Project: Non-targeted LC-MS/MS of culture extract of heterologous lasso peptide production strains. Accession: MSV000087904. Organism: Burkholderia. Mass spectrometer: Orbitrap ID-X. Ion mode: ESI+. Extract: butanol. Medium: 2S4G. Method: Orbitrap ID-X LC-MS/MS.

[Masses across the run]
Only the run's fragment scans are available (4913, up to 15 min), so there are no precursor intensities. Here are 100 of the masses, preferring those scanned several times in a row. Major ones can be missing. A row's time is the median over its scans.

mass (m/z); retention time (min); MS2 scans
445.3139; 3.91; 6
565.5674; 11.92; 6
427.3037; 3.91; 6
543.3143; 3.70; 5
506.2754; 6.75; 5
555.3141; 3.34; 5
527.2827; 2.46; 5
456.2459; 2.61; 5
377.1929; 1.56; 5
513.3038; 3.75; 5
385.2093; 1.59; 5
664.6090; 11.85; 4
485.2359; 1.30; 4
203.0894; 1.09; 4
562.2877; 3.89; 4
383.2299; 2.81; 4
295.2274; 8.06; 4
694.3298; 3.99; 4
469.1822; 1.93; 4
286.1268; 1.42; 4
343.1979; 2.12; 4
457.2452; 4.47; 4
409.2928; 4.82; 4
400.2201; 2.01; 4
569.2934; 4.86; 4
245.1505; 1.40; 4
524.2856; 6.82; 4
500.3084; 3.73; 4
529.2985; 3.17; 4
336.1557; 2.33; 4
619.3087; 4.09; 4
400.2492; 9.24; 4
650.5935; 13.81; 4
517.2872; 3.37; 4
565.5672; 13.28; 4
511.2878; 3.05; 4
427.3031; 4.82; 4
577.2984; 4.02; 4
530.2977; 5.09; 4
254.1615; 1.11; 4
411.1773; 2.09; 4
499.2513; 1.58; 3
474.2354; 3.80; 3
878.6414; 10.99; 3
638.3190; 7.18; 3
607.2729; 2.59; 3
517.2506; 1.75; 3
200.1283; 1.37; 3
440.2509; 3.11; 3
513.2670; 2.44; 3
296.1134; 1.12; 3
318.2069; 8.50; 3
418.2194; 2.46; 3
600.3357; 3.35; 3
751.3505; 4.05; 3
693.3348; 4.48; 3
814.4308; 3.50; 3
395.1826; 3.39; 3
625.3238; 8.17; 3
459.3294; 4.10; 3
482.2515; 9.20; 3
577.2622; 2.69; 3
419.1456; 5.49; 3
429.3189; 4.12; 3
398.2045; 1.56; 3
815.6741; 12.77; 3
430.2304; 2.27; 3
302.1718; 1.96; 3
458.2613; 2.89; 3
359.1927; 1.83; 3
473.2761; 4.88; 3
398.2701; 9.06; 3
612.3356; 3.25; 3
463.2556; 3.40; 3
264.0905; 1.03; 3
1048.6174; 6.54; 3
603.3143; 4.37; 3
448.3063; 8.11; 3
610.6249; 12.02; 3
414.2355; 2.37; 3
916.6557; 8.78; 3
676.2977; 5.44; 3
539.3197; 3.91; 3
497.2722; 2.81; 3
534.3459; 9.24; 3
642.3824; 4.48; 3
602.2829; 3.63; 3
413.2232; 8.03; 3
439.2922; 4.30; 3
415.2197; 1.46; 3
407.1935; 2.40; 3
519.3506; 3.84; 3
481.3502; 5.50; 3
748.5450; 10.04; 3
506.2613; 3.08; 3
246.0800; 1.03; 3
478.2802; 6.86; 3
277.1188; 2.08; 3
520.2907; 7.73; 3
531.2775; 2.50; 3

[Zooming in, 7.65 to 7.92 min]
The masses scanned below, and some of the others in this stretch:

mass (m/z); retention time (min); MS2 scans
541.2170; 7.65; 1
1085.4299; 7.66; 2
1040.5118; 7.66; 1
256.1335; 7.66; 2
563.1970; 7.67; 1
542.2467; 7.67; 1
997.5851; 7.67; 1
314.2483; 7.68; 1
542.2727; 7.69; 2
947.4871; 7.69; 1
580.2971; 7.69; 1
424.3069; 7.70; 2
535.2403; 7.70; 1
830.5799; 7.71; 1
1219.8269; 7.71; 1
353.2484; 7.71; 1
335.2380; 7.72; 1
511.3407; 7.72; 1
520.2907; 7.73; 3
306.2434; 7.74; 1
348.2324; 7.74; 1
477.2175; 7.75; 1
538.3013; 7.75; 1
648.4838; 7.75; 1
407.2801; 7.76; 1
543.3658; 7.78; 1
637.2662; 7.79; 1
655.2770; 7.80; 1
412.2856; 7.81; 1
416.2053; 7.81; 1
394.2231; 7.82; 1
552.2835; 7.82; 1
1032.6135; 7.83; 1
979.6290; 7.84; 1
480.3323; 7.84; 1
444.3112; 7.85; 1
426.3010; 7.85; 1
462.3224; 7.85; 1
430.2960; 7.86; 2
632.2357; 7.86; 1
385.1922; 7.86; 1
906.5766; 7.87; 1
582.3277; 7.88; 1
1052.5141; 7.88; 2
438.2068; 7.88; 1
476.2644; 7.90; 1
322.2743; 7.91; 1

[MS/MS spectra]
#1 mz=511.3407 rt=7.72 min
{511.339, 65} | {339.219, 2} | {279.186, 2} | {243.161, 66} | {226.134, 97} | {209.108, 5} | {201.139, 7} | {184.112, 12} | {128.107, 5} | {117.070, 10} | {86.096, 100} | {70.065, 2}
By mass alone: 128.107 C7H14NO+, 117.070 C9H9+, 86.096 C5H12N+. Commonly read as 86.096 (leucine or isoleucine immonium), though other structures fit.

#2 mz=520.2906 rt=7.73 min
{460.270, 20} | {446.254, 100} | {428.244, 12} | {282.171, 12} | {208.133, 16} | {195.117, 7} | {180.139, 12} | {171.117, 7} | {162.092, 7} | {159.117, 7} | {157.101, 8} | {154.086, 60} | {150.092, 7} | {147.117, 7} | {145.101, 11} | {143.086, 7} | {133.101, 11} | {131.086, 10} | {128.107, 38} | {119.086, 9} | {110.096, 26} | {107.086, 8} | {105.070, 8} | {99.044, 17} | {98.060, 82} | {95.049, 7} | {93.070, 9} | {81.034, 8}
C28H42NO8+; most likely C28H41NO8 as [M+H]+. No structure assigned. Confidence 0.82.
Annotated peaks: m/z 460.270 C26H38NO6+ loss of C2H4O2 | m/z 446.254 C25H36NO6+ loss of C3H6O2 | m/z 428.244 C25H34NO5+ loss of C3H8O3 | m/z 282.171 C15H24NO4+ | m/z 208.133 C12H18NO2+ | m/z 195.117 C15H15+ | m/z 180.139 C11H18NO+ | m/z 171.117 C13H15+ | m/z 162.092 C10H12NO+ | m/z 159.117 C12H15+ | m/z 157.101 C12H13+ | m/z 154.086 C8H12NO2+ | m/z 150.092 C9H12NO+ | m/z 147.117 C11H15+ | m/z 145.101 C11H13+ | m/z 143.086 C11H11+ | m/z 133.101 C10H13+ | m/z 131.086 C10H11+ | m/z 128.107 C7H14NO+ | m/z 119.086 C9H11+ | m/z 110.096 C7H12N+ | m/z 107.086 C8H11+ | m/z 105.070 C8H9+ | m/z 99.044 C5H7O2+ | m/z 98.060 C5H8NO+ | m/z 95.049 C6H7O+ | m/z 93.070 C7H9+ | m/z 81.034 C5H5O+
Ranked candidates: Thailanstatin D, CC(=O)OC(C)C=CC(=O)NC1CC(C)C(CC=C(C)C=CC2CC3(CO3)CC(CC(=O)O)O2)OC1C as [M+H]+, p=20% | CC(=O)OC(C)C=CC(=O)NC1CC(C)C(CC=C(C)C=CC2OC(CC(=O)O)CC(CO)C2O)OC1C as [M+H-H2O]+, p=4% | CC(=O)OC(C)C=CC(=O)NC1CC(C)C(CC=C(C)C=CC2OC(CC=O)CC3(CO3)C2O)OC1C as [M+H]+, p=4% | none of these, p=72%

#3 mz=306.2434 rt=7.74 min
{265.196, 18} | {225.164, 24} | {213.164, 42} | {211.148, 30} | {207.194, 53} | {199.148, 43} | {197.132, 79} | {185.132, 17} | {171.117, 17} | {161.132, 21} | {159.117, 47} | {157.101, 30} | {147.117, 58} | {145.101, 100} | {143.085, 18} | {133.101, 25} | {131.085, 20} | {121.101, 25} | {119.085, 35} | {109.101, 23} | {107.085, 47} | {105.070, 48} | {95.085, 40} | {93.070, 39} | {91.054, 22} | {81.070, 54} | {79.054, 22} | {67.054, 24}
The ion is C19H32NO2+. Confidence 1.00. Likely class: Steroids and steroid derivatives.
Annotated peaks: m/z 225.164 C17H21+ | m/z 213.164 C16H21+ | m/z 211.148 C16H19+ | m/z 161.132 C12H17+ loss of C7H15NO2 | m/z 159.117 C12H15+ loss of C7H17NO2 | m/z 157.101 C12H13+ | m/z 147.117 C11H15+ loss of C8H17NO2 | m/z 145.101 C11H13+ loss of C8H19NO2 | m/z 143.085 C11H11+ | m/z 133.101 C10H13+ loss of C9H19NO2 | m/z 131.085 C10H11+ loss of C9H21NO2 | m/z 121.101 C9H13+ loss of C10H19NO2 | m/z 119.085 C9H11+ loss of C10H21NO2 | m/z 109.101 C8H13+ loss of C11H19NO2 | m/z 107.085 C8H11+ loss of C11H21NO2 | m/z 105.070 C8H9+ | m/z 95.085 C7H11+ | m/z 93.070 C7H9+ | m/z 91.054 C7H7+ | m/z 81.070 C6H9+ | m/z 79.054 C6H7+ | m/z 67.054 C5H7+
Ranked candidates: Dehydroepiandrosterone, CC12CCC3C(CC=C4CC(O)CCC43C)C1CCC2=O as [M+NH4]+, p=27% | CC12CCC(=O)CC1CCC1C2CCC2(C)C(N)C(O)CC12 as [M+H]+, p=17% | Amafolone, CC12CCC3C(CCC4CC(N)C(O)CC43C)C1CCC2=O as [M+H]+, p=10% | CC12CCC3C(CCC4CC(O)CCC43C)C1CC(N)C2=O as [M+H]+, p=8% | CC12CCC(O)CC1CCC1C2CCC2(C)C(N=O)CCC12 as [M+H]+, p=7% | none of these, p=31%

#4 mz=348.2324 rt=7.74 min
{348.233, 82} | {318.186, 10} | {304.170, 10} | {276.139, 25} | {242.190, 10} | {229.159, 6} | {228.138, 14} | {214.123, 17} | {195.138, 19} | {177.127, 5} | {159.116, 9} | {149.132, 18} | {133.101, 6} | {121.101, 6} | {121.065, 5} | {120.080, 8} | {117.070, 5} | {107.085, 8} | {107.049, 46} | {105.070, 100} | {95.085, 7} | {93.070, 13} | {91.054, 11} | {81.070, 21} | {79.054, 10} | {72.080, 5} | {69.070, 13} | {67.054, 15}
C24H30NO+; most likely C24H29NO as [M+H]+. No structure assigned. Confidence 0.82.
Annotated peaks: m/z 348.233 C24H30NO+ precursor | m/z 318.186 C22H24NO+ loss of C2H6 | m/z 304.170 C21H22NO+ loss of C3H8 | m/z 276.139 C19H18NO+ loss of C5H12 | m/z 242.190 C17H24N+ loss of C7H6O | m/z 229.159 C16H21O+ loss of C8H9N | m/z 228.138 C15H18NO+ loss of C9H12 | m/z 214.123 C14H16NO+ loss of C10H14 | m/z 177.127 C12H17O+ loss of C12H13N | m/z 159.116 C12H15+ loss of C12H15NO | m/z 149.132 C11H17+ loss of C13H13NO | m/z 133.101 C10H13+ | m/z 121.101 C9H13+ | m/z 121.065 C8H9O+ | m/z 120.080 C8H10N+ | m/z 117.070 C9H9+ | m/z 107.085 C8H11+ | m/z 107.049 C7H7O+ | m/z 105.070 C8H9+ | m/z 95.085 C7H11+ | m/z 93.070 C7H9+ | m/z 91.054 C7H7+ | m/z 81.070 C6H9+ | m/z 79.054 C6H7+ | m/z 72.080 C4H10N+ | m/z 69.070 C5H9+ | m/z 67.054 C5H7+

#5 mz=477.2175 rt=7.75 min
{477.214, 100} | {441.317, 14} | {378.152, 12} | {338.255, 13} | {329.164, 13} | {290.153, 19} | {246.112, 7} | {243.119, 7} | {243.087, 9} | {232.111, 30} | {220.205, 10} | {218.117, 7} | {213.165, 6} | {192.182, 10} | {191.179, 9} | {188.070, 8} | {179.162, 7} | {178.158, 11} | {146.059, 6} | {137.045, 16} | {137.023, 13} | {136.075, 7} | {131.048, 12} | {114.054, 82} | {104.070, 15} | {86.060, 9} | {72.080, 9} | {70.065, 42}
By mass alone: 104.070 C4H10NO2+, 86.060 C4H8NO+, 72.080 C4H10N+, 70.065 C4H8N+. Commonly read as 70.065 (proline immonium), though other structures fit.

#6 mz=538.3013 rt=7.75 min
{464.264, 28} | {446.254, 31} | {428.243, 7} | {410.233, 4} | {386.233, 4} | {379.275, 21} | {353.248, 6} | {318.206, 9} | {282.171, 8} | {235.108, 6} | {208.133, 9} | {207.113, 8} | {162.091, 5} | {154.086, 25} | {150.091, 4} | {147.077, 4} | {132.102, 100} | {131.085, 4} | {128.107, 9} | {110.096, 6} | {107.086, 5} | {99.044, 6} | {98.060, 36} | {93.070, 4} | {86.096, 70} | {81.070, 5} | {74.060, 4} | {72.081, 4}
Best ion formula, uncertain: C28H44NO9+. Confidence 0.57.
Annotated peaks: m/z 464.264 C25H38NO7+ loss of C3H6O2 | m/z 446.254 C25H36NO6+ loss of C3H8O3 | m/z 428.243 C25H34NO5+ | m/z 410.233 C25H32NO4+ | m/z 386.233 C23H32NO4+ loss of C5H12O5 | m/z 353.248 C24H33O2+ loss of C4H11NO7 | m/z 318.206 C19H28NO3+ | m/z 282.171 C15H24NO4+ | m/z 208.133 C12H18NO2+ | m/z 162.091 C10H12NO+ | m/z 154.086 C8H12NO2+ | m/z 150.091 C9H12NO+ | m/z 132.102 C6H14NO2+ | m/z 128.107 C7H14NO+ | m/z 110.096 C7H12N+ | m/z 107.086 C8H11+ | m/z 99.044 C5H7O2+ | m/z 98.060 C5H8NO+ | m/z 93.070 C7H9+ | m/z 86.096 C5H12N+ | m/z 81.070 C6H9+ | m/z 74.060 C3H8NO+ | m/z 72.081 C4H10N+
Ranked candidates for C28H43NO9 [M+H]+: CCC(=O)OC(C)C=CC(=O)NC1CC(C)C(CC=C(C)C=CC2OC(C)(O)C(O)C3(CO3)C2O)OC1C, p=15% | CC(=O)OC(C)C=CC(=O)NC1CC(C)C(CC=C(C)C=CC2CC(C)(O)CC(O)(CC(=O)O)O2)OC1C, p=6% | none of these, p=79%

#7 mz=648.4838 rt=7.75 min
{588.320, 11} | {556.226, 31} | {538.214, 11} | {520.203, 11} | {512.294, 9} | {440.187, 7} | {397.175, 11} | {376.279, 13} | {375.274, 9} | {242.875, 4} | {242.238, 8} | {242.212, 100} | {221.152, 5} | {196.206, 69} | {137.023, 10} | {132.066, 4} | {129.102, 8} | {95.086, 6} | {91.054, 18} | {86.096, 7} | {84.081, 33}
By mass alone: 129.102 C6H13N2O+, 95.086 C7H11+, 91.054 C7H7+, 86.096 C5H12N+, 84.081 C5H10N+. Commonly read as 91.054 (benzyl or tropylium), 84.081 (lysine or pipecolate immonium), though other structures fit. Tentative formulas, best first: C38H66NO7+, score 0.49.

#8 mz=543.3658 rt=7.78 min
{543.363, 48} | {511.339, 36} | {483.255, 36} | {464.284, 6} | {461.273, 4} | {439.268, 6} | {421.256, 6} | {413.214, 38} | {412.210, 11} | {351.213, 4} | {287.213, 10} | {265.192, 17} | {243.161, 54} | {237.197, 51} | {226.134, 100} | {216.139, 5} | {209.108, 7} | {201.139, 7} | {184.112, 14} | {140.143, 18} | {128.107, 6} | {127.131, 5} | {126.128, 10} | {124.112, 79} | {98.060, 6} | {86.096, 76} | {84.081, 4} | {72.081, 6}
Losses from the precursor: CH4O to 511.339. By mass alone: 140.143 C9H18N+, 128.107 C7H14NO+, 126.128 C8H16N+, 124.112 C8H14N+, 98.060 C5H8NO+, 86.096 C5H12N+, 72.081 C4H10N+. Commonly read as 86.096 (leucine or isoleucine immonium), though other structures fit.

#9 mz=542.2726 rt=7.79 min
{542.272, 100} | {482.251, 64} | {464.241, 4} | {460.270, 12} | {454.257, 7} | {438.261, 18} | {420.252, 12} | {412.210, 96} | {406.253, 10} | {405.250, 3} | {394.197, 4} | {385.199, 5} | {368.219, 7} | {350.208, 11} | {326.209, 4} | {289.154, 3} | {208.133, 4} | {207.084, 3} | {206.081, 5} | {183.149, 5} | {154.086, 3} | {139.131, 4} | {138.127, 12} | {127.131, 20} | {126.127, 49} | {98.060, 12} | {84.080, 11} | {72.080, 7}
Elutes with scan 2, and together they fit one molecule, C28H41NO8, as [M+H]+ there and [M+Na]+ here. Tentatively Thailanstatin D, CC(=O)OC(C)C=CC(=O)NC1CC(C)C(CC=C(C)C=CC2CC3(CO3)CC(CC(=O)O)O2)OC1C or a related isomer (C28H41NO8, [M+Na]+). Confidence 0.50.
Annotated peaks: m/z 542.272 C28H41NNaO8+ precursor | m/z 482.251 C26H37NNaO6+ loss of C2H4O2 | m/z 460.270 C26H38NO6+ loss of C2H3NaO2 | m/z 454.257 C25H37NNaO5+ loss of C3H4O3 | m/z 438.261 C25H37NNaO4+ loss of C3H4O4 | m/z 412.210 C22H31NNaO5+ loss of C6H10O3 | m/z 385.199 C21H30NaO5+ loss of C7H11NO3 | m/z 368.219 C21H31NNaO3+ loss of C7H10O5 | m/z 350.208 C21H29NNaO2+ loss of C7H12O6 | m/z 208.133 C12H18NO2+ | m/z 206.081 C11H12NO3+ | m/z 138.127 C9H16N+ | m/z 126.127 C8H16N+ | m/z 98.060 C5H8NO+ | m/z 84.080 C5H10N+ | m/z 72.080 C4H10N+
Ranked candidates for C28H41NO8 [M+Na]+: Thailanstatin D, CC(=O)OC(C)C=CC(=O)NC1CC(C)C(CC=C(C)C=CC2CC3(CO3)CC(CC(=O)O)O2)OC1C, p=12% | CC(=O)OC(C)C=CC(=O)NC1CC(C)C(CC=C(C)C=CC2OC(CC=O)CC3(CO3)C2O)OC1C, p=5% | Spliceostatin D, C=C1CC(CC(=O)O)OC(C=CC(C)=CCC2OC(C)C(NC(=O)C=CC(C)OC(C)=O)CC2C)C1O, p=5% | none of these, p=78%

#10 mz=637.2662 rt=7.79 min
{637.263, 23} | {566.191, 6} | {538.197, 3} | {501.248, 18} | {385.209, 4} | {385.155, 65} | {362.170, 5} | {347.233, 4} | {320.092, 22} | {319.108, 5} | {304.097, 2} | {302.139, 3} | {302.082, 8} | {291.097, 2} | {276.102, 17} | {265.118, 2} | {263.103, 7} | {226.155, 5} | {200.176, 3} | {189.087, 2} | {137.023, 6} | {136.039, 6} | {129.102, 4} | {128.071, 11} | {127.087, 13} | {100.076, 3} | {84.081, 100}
By mass alone: 128.071 C6H10NO2+, 127.087 C6H11N2O+, 84.081 C5H10N+. Commonly read as 84.081 (lysine or pipecolate immonium), though other structures fit. Tentative formulas, best first: C36H37N4O7+, score 0.11.

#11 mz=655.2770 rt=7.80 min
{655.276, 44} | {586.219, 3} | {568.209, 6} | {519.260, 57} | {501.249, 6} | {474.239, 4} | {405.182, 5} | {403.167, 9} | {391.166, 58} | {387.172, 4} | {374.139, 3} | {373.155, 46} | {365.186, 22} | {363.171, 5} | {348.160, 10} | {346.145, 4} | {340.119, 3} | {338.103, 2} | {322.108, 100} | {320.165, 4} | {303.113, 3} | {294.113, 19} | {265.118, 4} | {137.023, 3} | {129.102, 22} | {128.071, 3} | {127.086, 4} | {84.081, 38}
Best ion formula, uncertain: C36H39N4O8+. Confidence 0.63.
Annotated peaks: m/z 655.276 C36H39N4O8+ precursor | m/z 568.209 C32H30N3O7+ loss of C4H9NO | m/z 519.260 C29H35N4O5+ loss of C7H4O3 | m/z 474.239 C28H32N3O4+ loss of C8H7NO4 | m/z 405.182 C24H25N2O4+ | m/z 403.167 C24H23N2O4+ | m/z 391.166 C23H23N2O4+ | m/z 373.155 C23H21N2O3+ | m/z 365.186 C22H25N2O3+ | m/z 363.171 C22H23N2O3+ | m/z 348.160 C22H22NO3+ | m/z 322.108 C19H16NO4+ | m/z 320.165 C21H22NO2+ | m/z 294.113 C18H16NO3+ | m/z 265.118 C13H17N2O4+ | m/z 129.102 C6H13N2O+ | m/z 127.086 C6H11N2O+ | m/z 84.081 C5H10N+

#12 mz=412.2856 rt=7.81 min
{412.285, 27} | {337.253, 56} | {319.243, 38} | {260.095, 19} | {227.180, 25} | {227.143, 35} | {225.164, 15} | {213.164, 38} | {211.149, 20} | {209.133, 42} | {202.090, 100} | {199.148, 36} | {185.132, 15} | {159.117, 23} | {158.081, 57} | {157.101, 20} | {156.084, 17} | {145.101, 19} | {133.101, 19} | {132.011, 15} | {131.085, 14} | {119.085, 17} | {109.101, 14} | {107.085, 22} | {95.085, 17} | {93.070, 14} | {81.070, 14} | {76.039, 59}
Best ion formula, uncertain: C26H38NO3+. This ion alone may not settle the call. Confidence 0.61.
Annotated peaks: m/z 412.285 C26H38NO3+ precursor | m/z 337.253 C24H33O+ loss of C2H5NO2 | m/z 319.243 C24H31+ loss of C2H7NO3 | m/z 227.180 C17H23+ loss of C9H15NO3 | m/z 227.143 C16H19O+ loss of C10H19NO2 | m/z 225.164 C17H21+ loss of C9H17NO3 | m/z 213.164 C16H21+ loss of C10H17NO3 | m/z 211.149 C16H19+ | m/z 209.133 C16H17+ | m/z 199.148 C15H19+ | m/z 185.132 C14H17+ | m/z 159.117 C12H15+ | m/z 158.081 C7H12NO3+ | m/z 157.101 C12H13+ | m/z 145.101 C11H13+ | m/z 133.101 C10H13+ | m/z 131.085 C10H11+ | m/z 119.085 C9H11+ | m/z 109.101 C8H13+ | m/z 107.085 C8H11+ | m/z 95.085 C7H11+ | m/z 93.070 C7H9+ | m/z 81.070 C6H9+ | m/z 76.039 C2H6NO2+

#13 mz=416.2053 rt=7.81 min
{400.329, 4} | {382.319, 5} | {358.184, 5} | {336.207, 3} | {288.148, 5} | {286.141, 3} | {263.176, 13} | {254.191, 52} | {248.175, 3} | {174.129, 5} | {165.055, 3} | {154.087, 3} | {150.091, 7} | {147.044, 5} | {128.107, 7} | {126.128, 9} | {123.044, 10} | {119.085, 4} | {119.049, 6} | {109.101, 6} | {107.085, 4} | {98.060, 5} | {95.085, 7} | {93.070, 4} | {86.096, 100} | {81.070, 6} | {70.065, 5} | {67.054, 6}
Tentatively Spliceostatin G, CC(=O)OC(C)C=CC(=O)NC1CC(C)C(CC=C(C)C=CC(=O)O)OC1C (C21H31NO6, [M+Na]+). This ion alone may not settle the call. Confidence 0.67.
Annotated peaks: m/z 254.191 C18H24N+ loss of C3H7NaO6 | m/z 174.129 C12H16N+ | m/z 150.091 C9H12NO+ | m/z 147.044 C9H7O2+ | m/z 128.107 C7H14NO+ | m/z 126.128 C8H16N+ | m/z 123.044 C7H7O2+ | m/z 119.049 C8H7O+ | m/z 109.101 C8H13+ | m/z 98.060 C5H8NO+ | m/z 95.085 C7H11+ | m/z 86.096 C5H12N+ | m/z 81.070 C6H9+ | m/z 70.065 C4H8N+ | m/z 67.054 C5H7+

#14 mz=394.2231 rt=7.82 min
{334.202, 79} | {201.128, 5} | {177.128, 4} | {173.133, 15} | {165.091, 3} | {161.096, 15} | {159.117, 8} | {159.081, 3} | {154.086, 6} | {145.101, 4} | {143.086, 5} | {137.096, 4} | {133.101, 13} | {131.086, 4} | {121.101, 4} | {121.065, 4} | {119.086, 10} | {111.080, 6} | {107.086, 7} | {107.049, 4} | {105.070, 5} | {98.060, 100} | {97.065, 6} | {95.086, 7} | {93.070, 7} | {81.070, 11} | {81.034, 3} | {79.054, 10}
Comes out with scan 13, and the two masses fit one molecule, C21H31NO6, as [M+Na]+ there and [M+H]+ here. [M+H]+ of C21H31NO6, probably Spliceostatin G, CC(=O)OC(C)C=CC(=O)NC1CC(C)C(CC=C(C)C=CC(=O)O)OC1C. Confidence 0.72.
Annotated peaks: m/z 334.202 C19H28NO4+ (*C(C)C=CC(=O)NC1CC(C)C(CC=C(C)C=CC(=O)O)OC1C) | m/z 201.128 C14H17O+ loss of C7H15NO5 | m/z 177.128 C12H17O+ | m/z 173.133 C13H17+ | m/z 161.096 C11H13O+ | m/z 159.117 C12H15+ | m/z 154.086 C8H12NO2+ | m/z 143.086 C11H11+ | m/z 137.096 C9H13O+ | m/z 133.101 C10H13+ | m/z 131.086 C10H11+ | m/z 119.086 C9H11+ | m/z 111.080 C7H11O+ | m/z 107.086 C8H11+ | m/z 105.070 C8H9+ | m/z 98.060 C5H8NO+ | m/z 97.065 C6H9O+ | m/z 95.086 C7H11+ | m/z 93.070 C7H9+ | m/z 81.070 C6H9+ | m/z 79.054 C6H7+
Ranked candidates for C21H31NO6 [M+H]+: Spliceostatin G, CC(=O)OC(C)C=CC(=O)NC1CC(C)C(CC=C(C)C=CC(=O)O)OC1C, p=72% | none of these, p=28%

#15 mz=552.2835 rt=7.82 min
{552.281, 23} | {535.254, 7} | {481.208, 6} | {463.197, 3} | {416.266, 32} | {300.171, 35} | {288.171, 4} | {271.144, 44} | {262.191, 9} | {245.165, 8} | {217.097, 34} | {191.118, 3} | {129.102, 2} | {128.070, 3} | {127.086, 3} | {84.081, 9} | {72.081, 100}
C29H38N5O6+; most likely C29H37N5O6 as [M+H]+. No structure assigned. Confidence 0.78.
Annotated peaks: m/z 552.281 C29H38N5O6+ precursor | m/z 535.254 C29H35N4O6+ loss of NH3 | m/z 481.208 C25H29N4O6+ loss of C4H9N | m/z 416.266 C22H34N5O3+ loss of C7H4O3 | m/z 300.171 C17H22N3O2+ | m/z 288.171 C16H22N3O2+ | m/z 271.144 C16H19N2O2+ | m/z 262.191 C15H24N3O+ | m/z 245.165 C15H21N2O+ | m/z 217.097 C12H13N2O2+ | m/z 84.081 C5H10N+ | m/z 72.081 C4H10N+

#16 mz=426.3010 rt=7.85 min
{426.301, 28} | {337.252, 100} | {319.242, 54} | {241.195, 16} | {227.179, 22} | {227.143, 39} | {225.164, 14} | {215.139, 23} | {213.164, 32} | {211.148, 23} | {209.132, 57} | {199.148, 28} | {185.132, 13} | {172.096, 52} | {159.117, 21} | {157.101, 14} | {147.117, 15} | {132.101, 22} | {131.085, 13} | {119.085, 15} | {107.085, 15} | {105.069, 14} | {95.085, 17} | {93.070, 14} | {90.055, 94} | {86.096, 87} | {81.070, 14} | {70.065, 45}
The ion is C27H40NO3+. Confidence 0.98. Likely class: Steroids and steroid derivatives.
Annotated peaks: m/z 426.301 C27H40NO3+ precursor | m/z 337.252 C24H33O+ loss of C3H7NO2 | m/z 319.242 C24H31+ loss of C3H9NO3 | m/z 241.195 C18H25+ loss of C9H15NO3 | m/z 227.179 C17H23+ loss of C10H17NO3 | m/z 227.143 C16H19O+ loss of C11H21NO2 | m/z 225.164 C17H21+ | m/z 213.164 C16H21+ | m/z 211.148 C16H19+ | m/z 209.132 C16H17+ | m/z 199.148 C15H19+ | m/z 185.132 C14H17+ | m/z 172.096 C8H14NO3+ | m/z 159.117 C12H15+ | m/z 157.101 C12H13+ | m/z 147.117 C11H15+ | m/z 132.101 C6H14NO2+ | m/z 131.085 C10H11+ | m/z 119.085 C9H11+ | m/z 107.085 C8H11+ | m/z 105.069 C8H9+ | m/z 95.085 C7H11+ | m/z 93.070 C7H9+ | m/z 90.055 C3H8NO2+ | m/z 86.096 C5H12N+ | m/z 81.070 C6H9+ | m/z 70.065 C4H8N+

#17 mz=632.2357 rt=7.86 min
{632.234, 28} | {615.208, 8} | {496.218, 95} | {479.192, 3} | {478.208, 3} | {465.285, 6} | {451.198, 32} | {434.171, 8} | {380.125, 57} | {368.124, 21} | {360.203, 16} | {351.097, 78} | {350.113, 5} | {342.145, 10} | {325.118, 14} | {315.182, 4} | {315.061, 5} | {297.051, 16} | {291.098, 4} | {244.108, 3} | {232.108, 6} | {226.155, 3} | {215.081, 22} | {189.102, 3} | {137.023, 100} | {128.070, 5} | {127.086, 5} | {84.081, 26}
By mass alone: 128.070 C6H10NO2+, 84.081 C5H10N+. Commonly read as 84.081 (lysine or pipecolate immonium), though other structures fit.

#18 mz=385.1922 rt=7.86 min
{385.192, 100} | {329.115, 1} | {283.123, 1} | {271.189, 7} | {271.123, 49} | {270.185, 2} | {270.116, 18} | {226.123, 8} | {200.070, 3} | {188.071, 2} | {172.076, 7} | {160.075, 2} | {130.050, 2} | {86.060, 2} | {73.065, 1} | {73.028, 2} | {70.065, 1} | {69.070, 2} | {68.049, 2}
Tentative formulas, best first: C25H25N2O2+, score 0.17.

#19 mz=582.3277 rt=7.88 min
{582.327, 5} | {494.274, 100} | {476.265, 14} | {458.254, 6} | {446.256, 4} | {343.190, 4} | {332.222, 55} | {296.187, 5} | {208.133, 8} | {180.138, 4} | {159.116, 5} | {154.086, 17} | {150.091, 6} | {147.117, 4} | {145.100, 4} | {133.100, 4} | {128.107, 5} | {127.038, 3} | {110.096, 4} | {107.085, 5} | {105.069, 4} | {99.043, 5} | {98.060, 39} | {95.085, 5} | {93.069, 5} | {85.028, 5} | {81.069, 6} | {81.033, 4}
C30H48NO10+; most likely C30H47NO10 as [M+H]+. No structure assigned. Confidence 0.71.
Annotated peaks: m/z 582.327 C30H48NO10+ precursor | m/z 494.274 C26H40NO8+ loss of C4H8O2 | m/z 476.265 C26H38NO7+ loss of C4H10O3 | m/z 332.222 C20H30NO3+ | m/z 208.133 C12H18NO2+ | m/z 159.116 C12H15+ | m/z 154.086 C8H12NO2+ | m/z 150.091 C9H12NO+ | m/z 147.117 C11H15+ | m/z 128.107 C7H14NO+ | m/z 110.096 C7H12N+ | m/z 107.085 C8H11+ | m/z 105.069 C8H9+ | m/z 99.043 C5H7O2+ | m/z 98.060 C5H8NO+ | m/z 95.085 C7H11+ | m/z 93.069 C7H9+ | m/z 85.028 C4H5O2+ | m/z 81.069 C6H9+ | m/z 81.033 C5H5O+

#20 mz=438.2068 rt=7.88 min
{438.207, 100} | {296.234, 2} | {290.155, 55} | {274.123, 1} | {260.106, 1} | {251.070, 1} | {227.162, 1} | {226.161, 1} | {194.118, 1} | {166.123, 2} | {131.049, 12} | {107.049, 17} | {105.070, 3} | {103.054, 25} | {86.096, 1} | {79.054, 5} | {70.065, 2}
By mass alone: 107.049 C7H7O+, 105.070 C8H9+, 103.054 C8H7+, 79.054 C6H7+. Tentative formulas, best first: C21H32N3O5S+, score 0.19.

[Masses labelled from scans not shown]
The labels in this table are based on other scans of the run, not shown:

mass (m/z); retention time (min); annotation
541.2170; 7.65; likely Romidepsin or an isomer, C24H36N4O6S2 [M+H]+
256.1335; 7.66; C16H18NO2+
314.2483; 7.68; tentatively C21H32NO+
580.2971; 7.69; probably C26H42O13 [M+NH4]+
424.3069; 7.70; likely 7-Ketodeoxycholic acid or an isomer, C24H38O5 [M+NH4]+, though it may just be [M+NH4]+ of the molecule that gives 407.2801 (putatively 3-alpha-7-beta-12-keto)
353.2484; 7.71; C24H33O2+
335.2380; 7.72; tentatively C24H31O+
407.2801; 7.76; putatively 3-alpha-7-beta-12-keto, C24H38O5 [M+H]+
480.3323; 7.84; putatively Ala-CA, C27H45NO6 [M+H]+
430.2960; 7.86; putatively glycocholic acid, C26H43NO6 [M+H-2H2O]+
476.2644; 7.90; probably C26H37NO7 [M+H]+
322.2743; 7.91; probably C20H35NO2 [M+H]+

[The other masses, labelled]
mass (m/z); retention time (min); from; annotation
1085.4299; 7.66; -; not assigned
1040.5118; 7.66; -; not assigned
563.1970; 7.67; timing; probably [M+Na]+ of the molecule that gives 541.2170 (likely Romidepsin or an isomer)
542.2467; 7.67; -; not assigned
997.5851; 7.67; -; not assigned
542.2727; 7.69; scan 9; tentatively Thailanstatin D or an isomer, C28H41NO8 [M+Na]+
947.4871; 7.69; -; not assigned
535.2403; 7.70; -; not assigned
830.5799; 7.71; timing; probably [2M+NH4]+ of the molecule that gives 407.2801 (putatively 3-alpha-7-beta-12-keto)
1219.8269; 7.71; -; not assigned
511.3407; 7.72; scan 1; not assigned
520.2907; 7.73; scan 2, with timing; probably [M+H]+ of the molecule that gives 542.2727 (tentatively Thailanstatin D or an isomer)
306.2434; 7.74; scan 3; C19H32NO2+
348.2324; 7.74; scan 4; probably C24H29NO [M+H]+
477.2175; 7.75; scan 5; not assigned
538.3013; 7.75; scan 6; tentatively C28H44NO9+
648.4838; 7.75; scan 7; not assigned
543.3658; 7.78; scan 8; not assigned
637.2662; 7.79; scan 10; not assigned
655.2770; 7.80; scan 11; tentatively C36H39N4O8+
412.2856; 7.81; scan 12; tentatively C26H38NO3+
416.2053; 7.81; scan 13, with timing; probably [M+Na]+ of the molecule that gives 394.2231 (likely Spliceostatin G)
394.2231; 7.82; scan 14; likely Spliceostatin G, C21H31NO6 [M+H]+
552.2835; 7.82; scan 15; probably C29H37N5O6 [M+H]+
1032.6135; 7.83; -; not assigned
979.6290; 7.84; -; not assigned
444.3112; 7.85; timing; probably [M+H-2H2O]+ of the molecule that gives 480.3323 (putatively Ala-CA)
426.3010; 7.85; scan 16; C27H40NO3+
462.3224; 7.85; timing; probably [M+H-H2O]+ of the molecule that gives 480.3323 (putatively Ala-CA)
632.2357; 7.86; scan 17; not assigned
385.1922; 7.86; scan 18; not assigned
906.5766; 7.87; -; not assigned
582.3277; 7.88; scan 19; probably C30H47NO10 [M+H]+
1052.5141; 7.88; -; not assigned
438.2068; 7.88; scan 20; not assigned

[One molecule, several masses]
- At 7.65 min, 2 masses probably come from one molecule, likely Romidepsin or an isomer (C24H36N4O6S2): 541.2170 [M+H]+ and 563.1970 [M+Na]+.
- At 7.69 min, 2 masses probably come from one molecule, tentatively Thailanstatin D or an isomer (C28H41NO8): 542.2727 [M+Na]+ and 520.2907 [M+H]+.
- At 7.76 min, 2 masses probably come from one molecule, putatively 3-alpha-7-beta-12-keto (C24H38O5): 407.2801 [M+H]+ and 830.5799 [2M+NH4]+.
- At 7.82 min, 2 masses probably come from one molecule, likely Spliceostatin G (C21H31NO6): 394.2231 [M+H]+ and 416.2053 [M+Na]+.
- At 7.84 min, 3 masses probably come from one molecule, putatively Ala-CA (C27H45NO6): 480.3323 [M+H]+, 462.3224 [M+H-H2O]+ and 444.3112 [M+H-2H2O]+.